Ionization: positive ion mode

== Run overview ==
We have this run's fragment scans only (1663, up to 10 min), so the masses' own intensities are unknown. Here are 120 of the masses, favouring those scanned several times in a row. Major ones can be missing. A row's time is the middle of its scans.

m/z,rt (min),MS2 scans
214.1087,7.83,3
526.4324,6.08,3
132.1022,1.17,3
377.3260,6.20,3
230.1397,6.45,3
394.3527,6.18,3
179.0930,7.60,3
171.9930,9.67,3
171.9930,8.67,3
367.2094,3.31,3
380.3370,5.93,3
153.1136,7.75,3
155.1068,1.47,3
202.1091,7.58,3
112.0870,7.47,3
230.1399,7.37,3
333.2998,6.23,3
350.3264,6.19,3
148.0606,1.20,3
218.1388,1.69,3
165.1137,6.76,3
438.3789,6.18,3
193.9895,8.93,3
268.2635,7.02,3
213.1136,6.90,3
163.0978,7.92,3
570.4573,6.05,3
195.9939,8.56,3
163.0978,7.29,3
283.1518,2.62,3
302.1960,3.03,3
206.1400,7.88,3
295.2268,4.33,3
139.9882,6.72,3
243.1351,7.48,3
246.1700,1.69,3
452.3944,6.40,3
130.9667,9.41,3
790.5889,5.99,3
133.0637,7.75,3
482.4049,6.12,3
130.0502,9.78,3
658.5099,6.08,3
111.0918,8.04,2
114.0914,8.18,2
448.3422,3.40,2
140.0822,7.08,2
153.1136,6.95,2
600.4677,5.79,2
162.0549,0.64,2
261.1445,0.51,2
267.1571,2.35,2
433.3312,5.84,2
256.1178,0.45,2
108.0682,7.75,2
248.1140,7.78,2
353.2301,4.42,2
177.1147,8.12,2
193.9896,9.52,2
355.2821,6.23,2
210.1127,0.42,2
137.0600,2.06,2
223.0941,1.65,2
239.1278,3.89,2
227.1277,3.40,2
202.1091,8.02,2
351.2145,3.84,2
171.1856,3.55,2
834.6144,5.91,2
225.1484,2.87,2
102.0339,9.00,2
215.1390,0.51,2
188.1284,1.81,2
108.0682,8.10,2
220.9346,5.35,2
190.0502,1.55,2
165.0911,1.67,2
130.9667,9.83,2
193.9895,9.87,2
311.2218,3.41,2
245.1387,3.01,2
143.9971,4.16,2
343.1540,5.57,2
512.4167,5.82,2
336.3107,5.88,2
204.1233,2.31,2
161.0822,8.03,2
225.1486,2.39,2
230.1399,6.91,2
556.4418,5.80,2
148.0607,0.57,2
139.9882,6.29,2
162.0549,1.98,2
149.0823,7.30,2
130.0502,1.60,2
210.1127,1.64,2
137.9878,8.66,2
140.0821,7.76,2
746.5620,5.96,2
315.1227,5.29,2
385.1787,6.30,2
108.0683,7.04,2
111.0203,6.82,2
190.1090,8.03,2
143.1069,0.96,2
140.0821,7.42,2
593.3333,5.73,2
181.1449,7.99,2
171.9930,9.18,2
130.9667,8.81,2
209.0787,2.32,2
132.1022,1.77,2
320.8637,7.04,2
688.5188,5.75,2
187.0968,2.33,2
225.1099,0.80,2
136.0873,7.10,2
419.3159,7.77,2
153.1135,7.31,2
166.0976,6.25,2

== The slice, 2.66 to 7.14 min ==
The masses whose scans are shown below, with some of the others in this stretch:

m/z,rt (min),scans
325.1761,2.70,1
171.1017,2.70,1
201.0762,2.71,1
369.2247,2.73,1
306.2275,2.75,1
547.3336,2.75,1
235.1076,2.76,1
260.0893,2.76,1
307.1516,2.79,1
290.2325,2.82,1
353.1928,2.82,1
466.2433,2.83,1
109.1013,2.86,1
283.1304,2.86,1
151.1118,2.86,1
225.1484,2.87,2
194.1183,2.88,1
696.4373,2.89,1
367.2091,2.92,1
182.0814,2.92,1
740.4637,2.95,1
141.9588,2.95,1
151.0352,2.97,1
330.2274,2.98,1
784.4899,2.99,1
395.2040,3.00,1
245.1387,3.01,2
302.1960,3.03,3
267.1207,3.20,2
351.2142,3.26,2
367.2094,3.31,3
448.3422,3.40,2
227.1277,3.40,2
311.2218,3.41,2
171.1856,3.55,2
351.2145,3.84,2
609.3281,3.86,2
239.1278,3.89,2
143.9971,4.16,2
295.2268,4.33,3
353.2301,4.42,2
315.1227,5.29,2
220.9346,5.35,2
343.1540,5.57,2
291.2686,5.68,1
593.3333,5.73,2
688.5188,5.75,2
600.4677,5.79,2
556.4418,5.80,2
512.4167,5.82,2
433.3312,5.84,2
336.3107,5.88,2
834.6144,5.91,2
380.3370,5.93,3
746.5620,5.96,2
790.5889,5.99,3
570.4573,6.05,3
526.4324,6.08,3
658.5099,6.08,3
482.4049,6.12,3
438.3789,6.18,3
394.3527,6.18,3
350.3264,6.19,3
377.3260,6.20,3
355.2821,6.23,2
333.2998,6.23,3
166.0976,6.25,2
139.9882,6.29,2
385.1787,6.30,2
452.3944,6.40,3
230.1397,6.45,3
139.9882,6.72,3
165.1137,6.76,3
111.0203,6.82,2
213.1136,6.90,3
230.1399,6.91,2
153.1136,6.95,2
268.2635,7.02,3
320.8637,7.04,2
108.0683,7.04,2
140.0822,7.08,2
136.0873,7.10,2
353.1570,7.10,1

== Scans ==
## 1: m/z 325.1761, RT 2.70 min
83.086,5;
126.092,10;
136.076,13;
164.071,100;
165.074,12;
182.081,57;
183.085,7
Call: Ion C16H25N2O5+, likely [M+H]+ of C16H24N2O5; structure open. This scan alone may not settle the call. Confidence 0.70.
Assigned peaks:
- 83.086 = C6H11+
- 126.092 = C7H12NO+ (loss of C9H13NO4)
- 136.076 = C8H10NO+ (loss of C8H15NO4)
- 164.071 = C9H10NO2+ (loss of C7H15NO3)
- 182.081 = C9H12NO3+ (loss of C7H13NO2)

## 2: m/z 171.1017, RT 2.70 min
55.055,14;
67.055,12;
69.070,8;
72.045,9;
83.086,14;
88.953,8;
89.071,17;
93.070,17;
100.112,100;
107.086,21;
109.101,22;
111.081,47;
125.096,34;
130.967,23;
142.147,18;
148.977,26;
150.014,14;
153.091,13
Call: Ion C9H15O3+, likely [M+H]+ of C9H14O3; structure open.

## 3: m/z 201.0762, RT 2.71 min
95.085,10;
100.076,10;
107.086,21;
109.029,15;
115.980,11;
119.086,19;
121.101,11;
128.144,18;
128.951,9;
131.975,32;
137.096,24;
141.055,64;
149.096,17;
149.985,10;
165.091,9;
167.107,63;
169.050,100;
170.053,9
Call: Best ion formula, uncertain: C9H13O5+. Confidence 0.59.
Assigned peaks:
- 95.085 = C7H11+ (loss of C2H2O5)
- 109.029 = C6H5O2+ (loss of C3H8O3)
- 141.055 = C7H9O3+ (loss of C2H4O2)
- 169.050 = C8H9O4+ (loss of CH4O)

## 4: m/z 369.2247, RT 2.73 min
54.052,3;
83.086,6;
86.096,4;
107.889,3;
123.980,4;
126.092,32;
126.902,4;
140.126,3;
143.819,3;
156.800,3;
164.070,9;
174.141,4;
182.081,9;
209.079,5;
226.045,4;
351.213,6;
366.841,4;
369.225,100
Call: Losses from the precursor: H2O to 351.213. By mass alone: 126.092 C7H12NO+, 86.096 C5H12N+, 83.086 C6H11+.

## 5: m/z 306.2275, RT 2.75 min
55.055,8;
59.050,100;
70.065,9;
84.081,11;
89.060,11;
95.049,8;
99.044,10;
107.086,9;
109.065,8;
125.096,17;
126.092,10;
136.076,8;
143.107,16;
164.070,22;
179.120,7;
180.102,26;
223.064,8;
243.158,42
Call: Best ion formula, uncertain: C15H32NO5+. This scan alone may not settle the call. Confidence 0.75.
Assigned peaks:
- 55.055 = C4H7+
- 59.050 = C3H7O+
- 70.065 = C4H8N+
- 84.081 = C5H10N+
- 89.060 = C4H9O2+
- 95.049 = C6H7O+
- 99.044 = C5H7O2+
- 107.086 = C8H11+
- 109.065 = C7H9O+
- 125.096 = C8H13O+
- 126.092 = C7H12NO+
- 136.076 = C8H10NO+
- 143.107 = C8H15O2+ (loss of C7H17NO3)
- 243.158 = C13H23O4+

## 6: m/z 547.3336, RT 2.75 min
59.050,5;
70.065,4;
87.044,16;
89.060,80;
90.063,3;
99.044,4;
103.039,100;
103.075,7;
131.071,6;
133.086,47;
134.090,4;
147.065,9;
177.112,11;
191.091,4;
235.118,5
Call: Likely dodecaethylene glycol, OCCOCCOCCOCCOCCOCCOCCOCCOCCOCCOCCOCCO (C24H50O13, [M+H]+). Confidence 0.86.
Candidates for C24H50O13 [M+H]+, with the chance of each:
- dodecaethylene glycol, OCCOCCOCCOCCOCCOCCOCCOCCOCCOCCOCCOCCO: 86%
- not listed: 14%
Assigned peaks:
- 59.050 = C3H7O+
- 87.044 = C4H7O2+
- 89.060 = C4H9O2+ from *CCOCCO
- 103.039 = C4H7O3+
- 103.075 = C5H11O2+
- 131.071 = C6H11O3+
- 133.086 = C6H13O3+ from *CCOCCOCCO
- 147.065 = C6H11O4+
- 177.112 = C8H17O4+ from *CCOCCOCCOCCO
- 235.118 = C10H19O6+

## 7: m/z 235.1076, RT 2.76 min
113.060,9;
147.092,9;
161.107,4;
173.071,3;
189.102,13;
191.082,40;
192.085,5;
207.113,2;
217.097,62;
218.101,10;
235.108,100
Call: Tentatively 4-(2-hydroxyethyl)-6,7-dimethyl-1H-quinoxaline-2,3-dione, Cc1cc2[nH]c(=O)c(=O)n(CCO)c2cc1C (C12H14N2O3, [M+H]+). Confidence 0.55.
Candidates for C12H14N2O3 [M+H]+, with the chance of each:
- 4-(2-hydroxyethyl)-6,7-dimethyl-1H-quinoxaline-2,3-dione, Cc1cc2[nH]c(=O)c(=O)n(CCO)c2cc1C: 55%
- not listed: 45%
Assigned peaks:
- 113.060 = C6H9O2+ (loss of C6H6N2O)
- 147.092 = C9H11N2+ (loss of C3H4O3)
- 161.107 = C10H13N2+ (loss of C2H2O3)
- 173.071 = C10H9N2O+ (loss of C2H6O2)
- 189.102 = C11H13N2O+ (loss of CH2O2)
- 191.082 = C10H11N2O2+ (loss of C2H4O)
- 217.097 = C12H13N2O2+ (loss of H2O)
- 235.108 = C12H15N2O3+ (precursor)

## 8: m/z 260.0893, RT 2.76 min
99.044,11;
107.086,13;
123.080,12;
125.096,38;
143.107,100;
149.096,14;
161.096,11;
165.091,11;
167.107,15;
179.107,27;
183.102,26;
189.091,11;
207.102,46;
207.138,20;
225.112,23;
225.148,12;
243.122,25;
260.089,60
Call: Ion C12H15NNaO4+, likely [M+Na]+ of C12H15NO4; structure open. Another ion of the same compound would help confirm this. Confidence 0.87.
Assigned peaks:
- 99.044 = C5H7O2+ (loss of C7H8NNaO2)
- 107.086 = C8H11+ (loss of C4H4NNaO4)
- 123.080 = C8H11O+ (loss of C4H4NNaO3)
- 125.096 = C8H13O+ (loss of C4H2NNaO3)
- 149.096 = C10H13O+ (loss of C2H2NNaO3)
- 161.096 = C11H13O+ (loss of CH2NNaO3)
- 165.091 = C10H13O2+ (loss of C2H2NNaO2)
- 167.107 = C10H15O2+ (loss of C2NNaO2)
- 179.107 = C11H15O2+ (loss of CNNaO2)
- 183.102 = C10H15O3+ (loss of C2NNaO)
- 189.091 = C12H13O2+ (loss of H2NNaO2)
- 207.102 = C12H15O3+ (loss of NNaO)
- 260.089 = C12H15NNaO4+ (precursor)

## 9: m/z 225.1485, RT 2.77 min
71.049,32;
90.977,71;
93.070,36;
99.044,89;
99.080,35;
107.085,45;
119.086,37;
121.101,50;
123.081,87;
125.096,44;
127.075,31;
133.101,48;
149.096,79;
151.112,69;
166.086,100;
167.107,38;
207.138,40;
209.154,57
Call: Ion formula C13H21O3+; adduct and structure open. Confidence 1.00.
Assigned peaks:
- 71.049 = C4H7O+ (loss of C9H14O2)
- 93.070 = C7H9+ (loss of C6H12O3)
- 99.044 = C5H7O2+ (loss of C8H14O)
- 99.080 = C6H11O+ (loss of C7H10O2)
- 107.085 = C8H11+ (loss of C5H10O3)
- 119.086 = C9H11+ (loss of C4H10O3)
- 121.101 = C9H13+ (loss of C4H8O3)
- 123.081 = C8H11O+ (loss of C5H10O2)
- 125.096 = C8H13O+ (loss of C5H8O2)
- 127.075 = C7H11O2+ (loss of C6H10O)
- 133.101 = C10H13+ (loss of C3H8O3)
- 149.096 = C10H13O+ (loss of C3H8O2)
- 151.112 = C10H15O+ (loss of C3H6O2)
- 167.107 = C10H15O2+ (loss of C3H6O)
- 207.138 = C13H19O2+ (loss of H2O)

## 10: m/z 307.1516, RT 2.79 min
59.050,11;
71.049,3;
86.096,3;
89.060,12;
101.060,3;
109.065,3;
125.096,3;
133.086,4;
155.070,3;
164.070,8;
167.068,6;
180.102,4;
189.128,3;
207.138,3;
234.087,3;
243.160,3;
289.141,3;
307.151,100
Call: Losses from the precursor: H2O to 289.141. By mass alone: 155.070 C8H11O3+, 133.086 C6H13O3+, 125.096 C8H13O+, 109.065 C7H9O+, 101.060 C5H9O2+, 89.060 C4H9O2+, 86.096 C5H12N+, 71.049 C4H7O+, 59.050 C3H7O+. Possible markers: 133.086 (polyethylene glycol unit), 89.060 (polyethylene glycol unit), 86.096 (leucine or isoleucine immonium).

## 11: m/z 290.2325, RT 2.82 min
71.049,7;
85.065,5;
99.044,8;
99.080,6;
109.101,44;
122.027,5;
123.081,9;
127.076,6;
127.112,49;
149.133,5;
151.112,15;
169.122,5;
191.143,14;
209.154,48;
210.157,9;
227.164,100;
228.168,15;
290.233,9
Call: Ion C15H32NO4+, likely [M+NH4]+ of C15H28O4; structure open. Confidence 0.84.
Assigned peaks:
- 71.049 = C4H7O+
- 85.065 = C5H9O+
- 99.044 = C5H7O2+
- 99.080 = C6H11O+ (loss of C9H21NO3)
- 109.101 = C8H13+
- 123.081 = C8H11O+
- 127.076 = C7H11O2+
- 127.112 = C8H15O+ (loss of C7H17NO3)
- 149.133 = C11H17+
- 151.112 = C10H15O+
- 191.143 = C13H19O+
- 209.154 = C13H21O2+
- 227.164 = C13H23O3+
- 290.233 = C15H32NO4+ (precursor)

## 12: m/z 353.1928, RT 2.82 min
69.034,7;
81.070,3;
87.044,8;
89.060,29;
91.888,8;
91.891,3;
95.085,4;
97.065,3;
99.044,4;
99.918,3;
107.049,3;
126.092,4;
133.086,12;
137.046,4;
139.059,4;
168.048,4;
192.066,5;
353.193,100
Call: By mass alone: 137.046 C5H5N4O+, 133.086 C6H13O3+, 126.092 C7H12NO+, 107.049 C7H7O+, 99.044 C5H7O2+, 97.065 C6H9O+, 95.085 C7H11+, 89.060 C4H9O2+, 87.044 C4H7O2+, 81.070 C6H9+, 69.034 C4H5O+. Possible markers: 133.086 (polyethylene glycol unit), 89.060 (polyethylene glycol unit).

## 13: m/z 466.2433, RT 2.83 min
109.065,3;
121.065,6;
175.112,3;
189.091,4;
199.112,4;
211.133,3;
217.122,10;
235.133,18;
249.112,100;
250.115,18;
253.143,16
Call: Best ion formula, uncertain: C24H36NO8+. Confidence 0.77.
Assigned peaks:
- 121.065 = C8H9O+
- 189.091 = C12H13O2+
- 199.112 = C14H15O+
- 217.122 = C14H17O2+
- 235.133 = C14H19O3+
- 249.112 = C14H17O4+
- 253.143 = C14H21O4+

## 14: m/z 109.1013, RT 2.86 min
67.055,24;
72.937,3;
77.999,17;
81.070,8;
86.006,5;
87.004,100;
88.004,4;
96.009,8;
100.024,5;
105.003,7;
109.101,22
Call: Ion formula C8H13+; adduct and structure open. This scan alone may not settle the call. Some main peaks are unassigned, so the spectrum may be mixed.

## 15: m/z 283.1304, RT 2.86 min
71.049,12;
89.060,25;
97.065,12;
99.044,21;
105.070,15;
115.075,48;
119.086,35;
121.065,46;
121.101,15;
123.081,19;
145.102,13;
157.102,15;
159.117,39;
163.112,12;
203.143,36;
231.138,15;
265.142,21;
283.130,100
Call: By mass alone: 163.112 C11H15O+, 159.117 C12H15+, 157.102 C12H13+, 145.102 C11H13+, 123.081 C8H11O+, 121.101 C9H13+, 121.065 C8H9O+, 119.086 C9H11+, 115.075 C6H11O2+, 105.070 C8H9+, 99.044 C5H7O2+, 97.065 C6H9O+, 89.060 C4H9O2+, 71.049 C4H7O+. Possible markers: 89.060 (polyethylene glycol unit).

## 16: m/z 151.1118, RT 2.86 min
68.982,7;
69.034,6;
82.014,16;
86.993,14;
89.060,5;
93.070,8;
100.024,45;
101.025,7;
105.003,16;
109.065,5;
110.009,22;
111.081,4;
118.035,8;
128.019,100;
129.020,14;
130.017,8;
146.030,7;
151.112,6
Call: Ion formula C10H15O+; adduct and structure open. Some main peaks are unassigned, so the spectrum may be mixed.

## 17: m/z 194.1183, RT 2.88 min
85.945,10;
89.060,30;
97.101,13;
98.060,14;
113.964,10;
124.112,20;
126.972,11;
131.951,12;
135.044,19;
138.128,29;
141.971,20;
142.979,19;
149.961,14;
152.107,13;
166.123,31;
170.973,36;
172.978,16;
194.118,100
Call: Ion formula C11H16NO2+; adduct and structure open. Confidence 0.92.
Assigned peaks:
- 97.101 = C7H13+ (loss of C4H3NO2)
- 98.060 = C5H8NO+ (loss of C6H8O)
- 124.112 = C8H14N+ (loss of C3H2O2)
- 135.044 = C8H7O2+ (loss of C3H9N)
- 138.128 = C9H16N+ (loss of C2O2)
- 152.107 = C9H14NO+ (loss of C2H2O)
- 166.123 = C10H16NO+ (loss of CO)
- 194.118 = C11H16NO2+ (precursor)

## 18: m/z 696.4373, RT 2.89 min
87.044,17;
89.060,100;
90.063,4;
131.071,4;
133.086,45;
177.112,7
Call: Likely HO-PEG15-OH, OCCOCCOCCOCCOCCOCCOCCOCCOCCOCCOCCOCCOCCOCCOCCO (C30H62O16, [M+NH4]+). Confidence 0.89. Likely class: Organooxygen compounds.
Candidates for C30H62O16 [M+NH4]+, with the chance of each:
- HO-PEG15-OH, OCCOCCOCCOCCOCCOCCOCCOCCOCCOCCOCCOCCOCCOCCOCCO: 89%
- not listed: 11%
Assigned peaks:
- 87.044 = C4H7O2+
- 89.060 = C4H9O2+ from *CCOCCO
- 133.086 = C6H13O3+ from *CCOCCOCCO
- 177.112 = C8H17O4+ from *CCOCCOCCOCCO

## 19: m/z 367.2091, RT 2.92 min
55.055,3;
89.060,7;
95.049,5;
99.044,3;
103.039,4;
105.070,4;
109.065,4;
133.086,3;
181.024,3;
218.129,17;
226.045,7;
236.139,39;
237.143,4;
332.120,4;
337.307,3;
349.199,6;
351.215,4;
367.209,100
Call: Tentatively delta14-9-PhytoF, CCC(O)C=CC(O)C1CC(O)C(CCCCCCCC(=O)O)O1 or a related isomer (C18H32O6, [M+Na]+). This scan alone may not settle the call. Confidence 0.54.
Candidates for C18H32O6 [M+Na]+, with the chance of each:
- delta14-9-PhytoF, CCC(O)C=CC(O)C1CC(O)C(CCCCCCCC(=O)O)O1: 13%
- delta10-13-PhytoF, CCC1OC(C(O)C=CC(O)CCCCCCCC(=O)O)CC1O: 6%
- delta14-10-PhytoF, CCC(O)C=CC1OC(C(O)CCCCCCCC(=O)O)CC1O: 6%
- FA 18:2+4O, CCC(O)C1CC(O)C(C=CC(O)CCCCCCCC(=O)O)O1: 5%
- CCC(O)C1CC(O)C(CC=CCC(O)CCCCCC(=O)O)O1: 4%
- not listed: 66%
Assigned peaks:
- 55.055 = C4H7+
- 89.060 = C4H9O2+
- 95.049 = C6H7O+
- 99.044 = C5H7O2+
- 103.039 = C4H7O3+
- 105.070 = C8H9+
- 109.065 = C7H9O+
- 133.086 = C6H13O3+
- 349.199 = C18H30NaO5+ (loss of H2O)
- 367.209 = C18H32NaO6+ (precursor)

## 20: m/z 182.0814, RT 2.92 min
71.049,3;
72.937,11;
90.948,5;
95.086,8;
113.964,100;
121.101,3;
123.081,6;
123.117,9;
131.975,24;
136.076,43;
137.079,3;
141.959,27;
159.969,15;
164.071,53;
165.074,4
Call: Ion C9H12NO3+, likely [M+H]+ of C9H11NO3; structure open. Some main peaks are unassigned, so the spectrum may be mixed.

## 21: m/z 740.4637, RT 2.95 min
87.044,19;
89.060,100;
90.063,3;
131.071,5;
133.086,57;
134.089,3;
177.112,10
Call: Likely HO-PEG16-OH, OCCOCCOCCOCCOCCOCCOCCOCCOCCOCCOCCOCCOCCOCCOCCOCCO (C32H66O17, [M+NH4]+). Confidence 0.84. Likely class: Organooxygen compounds.
Candidates for C32H66O17 [M+NH4]+, with the chance of each:
- HO-PEG16-OH, OCCOCCOCCOCCOCCOCCOCCOCCOCCOCCOCCOCCOCCOCCOCCOCCO: 84%
- not listed: 16%
Assigned peaks:
- 87.044 = C4H7O2+
- 89.060 = C4H9O2+ from *CCOCCO
- 131.071 = C6H11O3+
- 133.086 = C6H13O3+ from *CCOCCOCCO
- 177.112 = C8H17O4+ from *CCOCCOCCOCCO

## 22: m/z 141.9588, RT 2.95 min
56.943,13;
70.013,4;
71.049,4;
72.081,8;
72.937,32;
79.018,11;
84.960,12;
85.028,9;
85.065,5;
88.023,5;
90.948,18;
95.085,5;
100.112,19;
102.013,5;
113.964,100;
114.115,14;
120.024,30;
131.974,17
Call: Probably not a sample metabolite as such: iron adduct ion, FeC3H4NO2+. Confidence 0.97.

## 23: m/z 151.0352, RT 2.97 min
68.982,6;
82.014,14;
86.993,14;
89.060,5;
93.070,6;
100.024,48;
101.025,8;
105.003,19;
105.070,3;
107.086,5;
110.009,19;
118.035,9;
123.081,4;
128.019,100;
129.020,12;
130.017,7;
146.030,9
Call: Probably not a sample metabolite as such: magnesium adduct ion, MgC5H7N2O2+. Confidence 0.79.

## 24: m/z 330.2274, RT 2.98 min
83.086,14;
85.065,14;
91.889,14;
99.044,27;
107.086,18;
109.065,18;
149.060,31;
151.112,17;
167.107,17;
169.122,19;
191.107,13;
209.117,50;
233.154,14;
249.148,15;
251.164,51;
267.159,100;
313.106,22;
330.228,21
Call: Ion C17H32NO5+, likely [M+NH4]+ of C17H28O5; structure open. Confidence 0.81.
Candidates for C17H28O5 [M+NH4]+, with the chance of each:
- Arteether, CCOC1OC2OC3(C)CCC4C(C)CCC(C1C)C24OO3: 22%
- not listed: 78%
Assigned peaks:
- 83.086 = C6H11+
- 85.065 = C5H9O+
- 99.044 = C5H7O2+
- 107.086 = C8H11+
- 109.065 = C7H9O+
- 149.060 = C9H9O2+
- 151.112 = C10H15O+ (loss of C7H17NO4)
- 167.107 = C10H15O2+ (loss of C7H17NO3)
- 169.122 = C10H17O2+ (loss of C7H15NO3)
- 233.154 = C15H21O2+
- 249.148 = C15H21O3+
- 251.164 = C15H23O3+
- 267.159 = C15H23O4+
- 330.228 = C17H32NO5+ (precursor)

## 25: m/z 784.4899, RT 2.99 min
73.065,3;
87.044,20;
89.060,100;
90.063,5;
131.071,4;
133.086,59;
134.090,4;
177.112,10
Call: Likely HO-PEG17-OH, OCCOCCOCCOCCOCCOCCOCCOCCOCCOCCOCCOCCOCCOCCOCCOCCOCCO (C34H70O18, [M+NH4]+). Confidence 0.86. Likely class: Organooxygen compounds.
Candidates for C34H70O18 [M+NH4]+, with the chance of each:
- HO-PEG17-OH, OCCOCCOCCOCCOCCOCCOCCOCCOCCOCCOCCOCCOCCOCCOCCOCCOCCO: 86%
- not listed: 14%
Assigned peaks:
- 87.044 = C4H7O2+
- 89.060 = C4H9O2+ from *CCOCCO
- 133.086 = C6H13O3+ from *CCOCCOCCO
- 177.112 = C8H17O4+ from *CCOCCOCCOCCO

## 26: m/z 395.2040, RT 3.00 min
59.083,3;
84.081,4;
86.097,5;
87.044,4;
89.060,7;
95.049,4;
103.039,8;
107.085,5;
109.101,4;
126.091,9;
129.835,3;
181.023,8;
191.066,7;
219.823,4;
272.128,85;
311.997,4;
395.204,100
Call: Ion formula C19H32NaO7+; adduct and structure open. Another ion of the same compound would help confirm this.

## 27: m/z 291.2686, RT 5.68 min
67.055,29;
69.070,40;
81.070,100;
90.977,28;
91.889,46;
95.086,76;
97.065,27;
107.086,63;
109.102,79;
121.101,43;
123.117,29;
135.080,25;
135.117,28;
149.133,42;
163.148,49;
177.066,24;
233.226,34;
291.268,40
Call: Ion C20H35O+, likely [M+H]+ of C20H34O; structure open. Confidence 0.70.
Candidates for C20H34O [M+H]+, with the chance of each:
- Geranyl-linalool, C=CC(C)(O)CCC=C(C)CCC=C(C)CCC=C(C)C: 14%
- not listed: 86%
Assigned peaks:
- 67.055 = C5H7+
- 69.070 = C5H9+
- 81.070 = C6H9+
- 95.086 = C7H11+ (loss of C13H24O)
- 97.065 = C6H9O+ (loss of C14H26)
- 107.086 = C8H11+ (loss of C12H24O)
- 109.102 = C8H13+ (loss of C12H22O)
- 121.101 = C9H13+ (loss of C11H22O)
- 123.117 = C9H15+ (loss of C11H20O)
- 135.080 = C9H11O+ (loss of C11H24)
- 135.117 = C10H15+ (loss of C10H20O)
- 149.133 = C11H17+ (loss of C9H18O)
- 163.148 = C12H19+ (loss of C8H16O)
- 233.226 = C17H29+ (loss of C3H6O)
- 291.268 = C20H35O+ (precursor)

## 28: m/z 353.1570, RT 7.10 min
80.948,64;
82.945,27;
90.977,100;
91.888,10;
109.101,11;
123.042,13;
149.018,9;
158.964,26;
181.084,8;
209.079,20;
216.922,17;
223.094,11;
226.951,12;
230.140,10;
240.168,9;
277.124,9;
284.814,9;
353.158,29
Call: By mass alone: 109.101 C8H13+.

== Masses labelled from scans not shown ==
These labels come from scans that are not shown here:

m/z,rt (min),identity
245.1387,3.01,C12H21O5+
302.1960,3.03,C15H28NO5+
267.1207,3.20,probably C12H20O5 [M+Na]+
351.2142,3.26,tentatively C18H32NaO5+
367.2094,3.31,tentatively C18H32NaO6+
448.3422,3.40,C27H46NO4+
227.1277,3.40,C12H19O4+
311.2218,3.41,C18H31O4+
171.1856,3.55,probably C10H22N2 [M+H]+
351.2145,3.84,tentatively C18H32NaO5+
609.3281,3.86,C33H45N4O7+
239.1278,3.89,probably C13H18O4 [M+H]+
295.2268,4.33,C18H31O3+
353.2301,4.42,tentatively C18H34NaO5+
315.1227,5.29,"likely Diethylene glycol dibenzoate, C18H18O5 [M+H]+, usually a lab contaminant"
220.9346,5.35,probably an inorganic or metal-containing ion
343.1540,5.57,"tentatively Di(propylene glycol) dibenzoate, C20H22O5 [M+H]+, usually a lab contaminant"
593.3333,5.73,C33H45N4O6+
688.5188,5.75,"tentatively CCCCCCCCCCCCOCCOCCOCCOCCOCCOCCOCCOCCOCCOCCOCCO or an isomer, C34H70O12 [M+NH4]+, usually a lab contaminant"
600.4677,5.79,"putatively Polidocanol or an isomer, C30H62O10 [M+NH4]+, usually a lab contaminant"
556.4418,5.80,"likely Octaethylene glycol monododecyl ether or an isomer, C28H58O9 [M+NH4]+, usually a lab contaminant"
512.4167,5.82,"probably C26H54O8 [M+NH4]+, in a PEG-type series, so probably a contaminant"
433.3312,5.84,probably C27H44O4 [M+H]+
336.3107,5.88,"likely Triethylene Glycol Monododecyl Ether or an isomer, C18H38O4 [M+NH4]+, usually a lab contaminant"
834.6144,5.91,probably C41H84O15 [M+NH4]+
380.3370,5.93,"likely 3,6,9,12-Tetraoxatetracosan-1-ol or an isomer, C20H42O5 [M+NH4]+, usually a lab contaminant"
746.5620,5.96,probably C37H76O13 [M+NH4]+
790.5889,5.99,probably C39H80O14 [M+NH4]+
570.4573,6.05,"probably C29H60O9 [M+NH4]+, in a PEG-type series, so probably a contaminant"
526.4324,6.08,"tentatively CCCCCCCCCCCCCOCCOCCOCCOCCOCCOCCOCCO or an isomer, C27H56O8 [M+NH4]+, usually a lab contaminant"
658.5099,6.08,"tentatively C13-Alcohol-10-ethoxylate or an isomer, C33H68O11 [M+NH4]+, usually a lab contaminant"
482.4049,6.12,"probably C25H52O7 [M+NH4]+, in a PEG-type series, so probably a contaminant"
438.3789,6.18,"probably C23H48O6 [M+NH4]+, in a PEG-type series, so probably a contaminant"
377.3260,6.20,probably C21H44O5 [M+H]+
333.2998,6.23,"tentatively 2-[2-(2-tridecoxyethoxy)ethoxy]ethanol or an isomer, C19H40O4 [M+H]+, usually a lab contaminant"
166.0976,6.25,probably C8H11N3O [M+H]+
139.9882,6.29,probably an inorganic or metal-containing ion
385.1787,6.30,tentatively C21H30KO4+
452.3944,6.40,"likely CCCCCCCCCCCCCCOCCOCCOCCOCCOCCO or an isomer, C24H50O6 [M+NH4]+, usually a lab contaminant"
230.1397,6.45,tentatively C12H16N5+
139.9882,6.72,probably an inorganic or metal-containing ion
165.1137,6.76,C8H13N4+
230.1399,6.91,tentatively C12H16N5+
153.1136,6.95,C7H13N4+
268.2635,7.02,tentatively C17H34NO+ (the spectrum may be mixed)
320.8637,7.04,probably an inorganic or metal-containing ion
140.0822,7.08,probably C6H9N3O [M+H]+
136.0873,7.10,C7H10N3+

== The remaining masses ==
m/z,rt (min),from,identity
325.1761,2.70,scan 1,probably C16H24N2O5 [M+H]+
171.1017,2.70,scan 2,probably C9H14O3 [M+H]+
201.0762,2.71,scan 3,tentatively C9H13O5+
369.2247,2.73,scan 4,no label
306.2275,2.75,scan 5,tentatively C15H32NO5+
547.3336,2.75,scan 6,"likely dodecaethylene glycol, C24H50O13 [M+H]+, usually a lab contaminant"
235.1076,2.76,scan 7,"tentatively 4-(2-hydroxyethyl)-6,7-dimethyl-1H-quinoxaline-2,3-dione, C12H14N2O3 [M+H]+"
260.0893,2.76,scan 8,probably C12H15NO4 [M+Na]+
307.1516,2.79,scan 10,no label
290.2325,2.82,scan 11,probably C15H28O4 [M+NH4]+
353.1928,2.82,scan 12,no label
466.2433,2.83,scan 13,tentatively C24H36NO8+
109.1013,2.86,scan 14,probably C8H13+ (the spectrum may be mixed)
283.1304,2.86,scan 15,no label
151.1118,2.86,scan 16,probably C10H15O+ (the spectrum may be mixed)
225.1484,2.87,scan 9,C13H21O3+
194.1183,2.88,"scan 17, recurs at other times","C11H16NO2+ (perhaps background, or a peak's tail)"
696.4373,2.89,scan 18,"likely HO-PEG15-OH, C30H62O16 [M+NH4]+, usually a lab contaminant"
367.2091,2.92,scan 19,"tentatively delta14-9-PhytoF or an isomer, C18H32O6 [M+Na]+"
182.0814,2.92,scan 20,probably C9H11NO3 [M+H]+ (the spectrum may be mixed)
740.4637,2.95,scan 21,"likely HO-PEG16-OH, C32H66O17 [M+NH4]+, usually a lab contaminant"
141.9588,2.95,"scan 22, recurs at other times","probably an iron adduct ion (perhaps background, or a peak's tail)"
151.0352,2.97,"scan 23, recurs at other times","probably a magnesium adduct ion (perhaps background, or a peak's tail)"
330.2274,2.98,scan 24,probably C17H28O5 [M+NH4]+
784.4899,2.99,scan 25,"likely HO-PEG17-OH, C34H70O18 [M+NH4]+, usually a lab contaminant"
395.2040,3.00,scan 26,probably C19H32NaO7+
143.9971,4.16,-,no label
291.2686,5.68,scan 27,probably C20H34O [M+H]+
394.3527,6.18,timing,probably [M+NH4]+ of the molecule that gives 377.3260 (C21H44O5)
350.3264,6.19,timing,"probably [M+NH4]+ of the molecule that gives 333.2998 (tentatively 2-[2-(2-tridecoxyethoxy)ethoxy]ethanol or an isomer), usually a lab contaminant"
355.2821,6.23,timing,"probably [M+Na]+ of the molecule that gives 333.2998 (tentatively 2-[2-(2-tridecoxyethoxy)ethoxy]ethanol or an isomer), usually a lab contaminant"
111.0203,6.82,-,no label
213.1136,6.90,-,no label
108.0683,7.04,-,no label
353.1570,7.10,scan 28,no label

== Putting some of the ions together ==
- At 6.20 min, 2 masses probably come from one molecule, C21H44O5: 377.3260 [M+H]+ and 394.3527 [M+NH4]+.
- At 6.23 min, 3 masses probably come from one molecule, tentatively 2-[2-(2-tridecoxyethoxy)ethoxy]ethanol or an isomer (C19H40O4), usually a lab contaminant: 333.2998 [M+H]+, 355.2821 [M+Na]+ and 350.3264 [M+NH4]+.